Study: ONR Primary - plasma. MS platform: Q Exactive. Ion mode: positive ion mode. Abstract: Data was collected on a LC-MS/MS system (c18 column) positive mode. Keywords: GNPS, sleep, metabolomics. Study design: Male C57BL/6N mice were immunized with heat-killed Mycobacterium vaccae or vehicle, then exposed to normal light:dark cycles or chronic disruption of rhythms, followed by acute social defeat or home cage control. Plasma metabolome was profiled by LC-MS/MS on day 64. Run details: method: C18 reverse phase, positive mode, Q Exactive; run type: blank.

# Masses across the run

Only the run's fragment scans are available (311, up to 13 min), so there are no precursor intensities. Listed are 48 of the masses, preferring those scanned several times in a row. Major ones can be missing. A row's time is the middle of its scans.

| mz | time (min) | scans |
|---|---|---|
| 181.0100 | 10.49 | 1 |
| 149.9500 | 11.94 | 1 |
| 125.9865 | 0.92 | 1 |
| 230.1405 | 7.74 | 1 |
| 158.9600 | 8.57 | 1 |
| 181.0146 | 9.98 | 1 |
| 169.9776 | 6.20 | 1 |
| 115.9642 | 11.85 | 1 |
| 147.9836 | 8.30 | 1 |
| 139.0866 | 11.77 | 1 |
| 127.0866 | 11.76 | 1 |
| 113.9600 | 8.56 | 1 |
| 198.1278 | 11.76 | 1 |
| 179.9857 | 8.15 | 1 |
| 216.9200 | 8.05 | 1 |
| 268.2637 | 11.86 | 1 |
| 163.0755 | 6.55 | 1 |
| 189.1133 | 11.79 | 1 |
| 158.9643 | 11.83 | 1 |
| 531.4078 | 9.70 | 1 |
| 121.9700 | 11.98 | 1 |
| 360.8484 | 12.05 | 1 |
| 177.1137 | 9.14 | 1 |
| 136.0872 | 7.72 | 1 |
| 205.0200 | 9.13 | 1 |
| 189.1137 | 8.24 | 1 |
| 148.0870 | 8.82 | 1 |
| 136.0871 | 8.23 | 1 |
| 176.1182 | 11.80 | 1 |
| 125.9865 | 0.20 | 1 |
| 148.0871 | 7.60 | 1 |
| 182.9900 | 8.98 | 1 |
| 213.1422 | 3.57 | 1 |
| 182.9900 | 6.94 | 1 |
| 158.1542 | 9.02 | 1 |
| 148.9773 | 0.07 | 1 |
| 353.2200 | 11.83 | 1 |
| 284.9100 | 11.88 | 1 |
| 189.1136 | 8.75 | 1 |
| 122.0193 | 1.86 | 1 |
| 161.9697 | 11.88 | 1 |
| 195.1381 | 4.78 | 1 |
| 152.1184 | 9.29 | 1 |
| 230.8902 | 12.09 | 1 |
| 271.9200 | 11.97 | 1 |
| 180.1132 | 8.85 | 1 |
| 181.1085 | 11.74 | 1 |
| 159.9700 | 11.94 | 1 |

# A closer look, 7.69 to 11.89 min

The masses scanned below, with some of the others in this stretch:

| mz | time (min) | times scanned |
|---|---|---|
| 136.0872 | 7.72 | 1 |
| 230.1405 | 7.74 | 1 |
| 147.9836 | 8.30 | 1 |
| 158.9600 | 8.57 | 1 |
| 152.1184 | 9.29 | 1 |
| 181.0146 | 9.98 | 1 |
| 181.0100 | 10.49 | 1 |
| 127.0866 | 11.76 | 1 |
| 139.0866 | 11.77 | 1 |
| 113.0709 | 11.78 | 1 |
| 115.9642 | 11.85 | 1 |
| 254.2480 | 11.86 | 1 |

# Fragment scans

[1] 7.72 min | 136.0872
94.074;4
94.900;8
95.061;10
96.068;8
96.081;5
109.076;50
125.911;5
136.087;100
The ion is C7H10N3+. Estimated probability 1.00.
Peak formulas, by exact mass: 136.087 precursor; 109.076 C6H9N2+ (loss of HCN); 96.081 C6H10N+ (loss of CN2); 95.061 C5H7N2+ (loss of C2H3N)

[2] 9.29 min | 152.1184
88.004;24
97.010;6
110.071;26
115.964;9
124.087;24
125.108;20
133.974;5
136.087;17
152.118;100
C8H14N3+; most likely C8H13N3 as [M+H]+. No structure assigned. Estimated probability 0.92.
Peak formulas, by exact mass: 152.118 precursor; 136.087 C7H10N3+ (loss of CH4); 125.108 C7H13N2+ (loss of HCN); 124.087 C6H10N3+ (loss of C2H4); 110.071 C5H8N3+ (loss of C3H6)

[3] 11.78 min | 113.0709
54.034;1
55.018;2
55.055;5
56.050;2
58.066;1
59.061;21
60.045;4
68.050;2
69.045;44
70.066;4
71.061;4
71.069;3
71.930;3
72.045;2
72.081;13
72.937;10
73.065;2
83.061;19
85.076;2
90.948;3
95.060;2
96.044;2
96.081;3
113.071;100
C5H9N2O+; most likely C5H8N2O as [M+H]+. No structure assigned. Estimated probability 0.90.
Peak formulas, by exact mass: 113.071 precursor; 95.060 C5H7N2+ (loss of H2O); 83.061 C4H7N2+ (loss of CH2O); 72.045 C3H6NO+ (loss of C2H3N); 71.061 C3H7N2+ (loss of C2H2O); 70.066 C4H8N+ (loss of HNCO); 69.045 C3H5N2+ (loss of C2H4O); 68.050 C4H6N+ (loss of CH3NO); 60.045 C2H6NO+ (loss of C3H3N); 59.061 C2H7N2+ (loss of C3H2O); 56.050 C3H6N+ (loss of C2H3NO); 55.055 C4H7+ (loss of CH2N2O); 55.018 C3H3O+ (loss of C2H6N2)
Possible structures for C5H8N2O [M+H]+ (probability): OCCn1ccnc1 (0.18); not listed (0.82)

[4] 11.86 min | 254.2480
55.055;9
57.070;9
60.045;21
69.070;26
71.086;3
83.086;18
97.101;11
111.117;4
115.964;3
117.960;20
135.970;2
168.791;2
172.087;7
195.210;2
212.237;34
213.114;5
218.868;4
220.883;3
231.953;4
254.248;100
The ion is C16H32NO+. Estimated probability 0.98.
Peak formulas, by exact mass: 254.248 precursor; 212.237 C14H30N+ (loss of C2H2O); 195.210 C14H27+ (loss of C2H5NO); 111.117 C8H15+; 97.101 C7H13+; 83.086 C6H11+; 71.086 C5H11+; 69.070 C5H9+; 60.045 C2H6NO+; 57.070 C4H9+; 55.055 C4H7+

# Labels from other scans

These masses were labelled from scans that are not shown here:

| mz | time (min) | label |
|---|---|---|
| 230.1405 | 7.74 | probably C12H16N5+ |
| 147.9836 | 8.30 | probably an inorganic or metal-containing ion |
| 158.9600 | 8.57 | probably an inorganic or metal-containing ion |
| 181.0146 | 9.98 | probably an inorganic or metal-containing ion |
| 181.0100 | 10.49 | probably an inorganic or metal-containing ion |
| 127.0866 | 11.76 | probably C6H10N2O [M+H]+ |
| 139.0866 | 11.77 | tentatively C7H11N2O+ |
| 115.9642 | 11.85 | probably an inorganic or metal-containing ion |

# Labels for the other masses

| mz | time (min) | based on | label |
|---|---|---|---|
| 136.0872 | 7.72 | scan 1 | C7H10N3+ |
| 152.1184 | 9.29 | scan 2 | probably C8H13N3 [M+H]+ |
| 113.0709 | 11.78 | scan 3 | probably C5H8N2O [M+H]+ |
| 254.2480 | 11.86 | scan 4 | C16H32NO+ |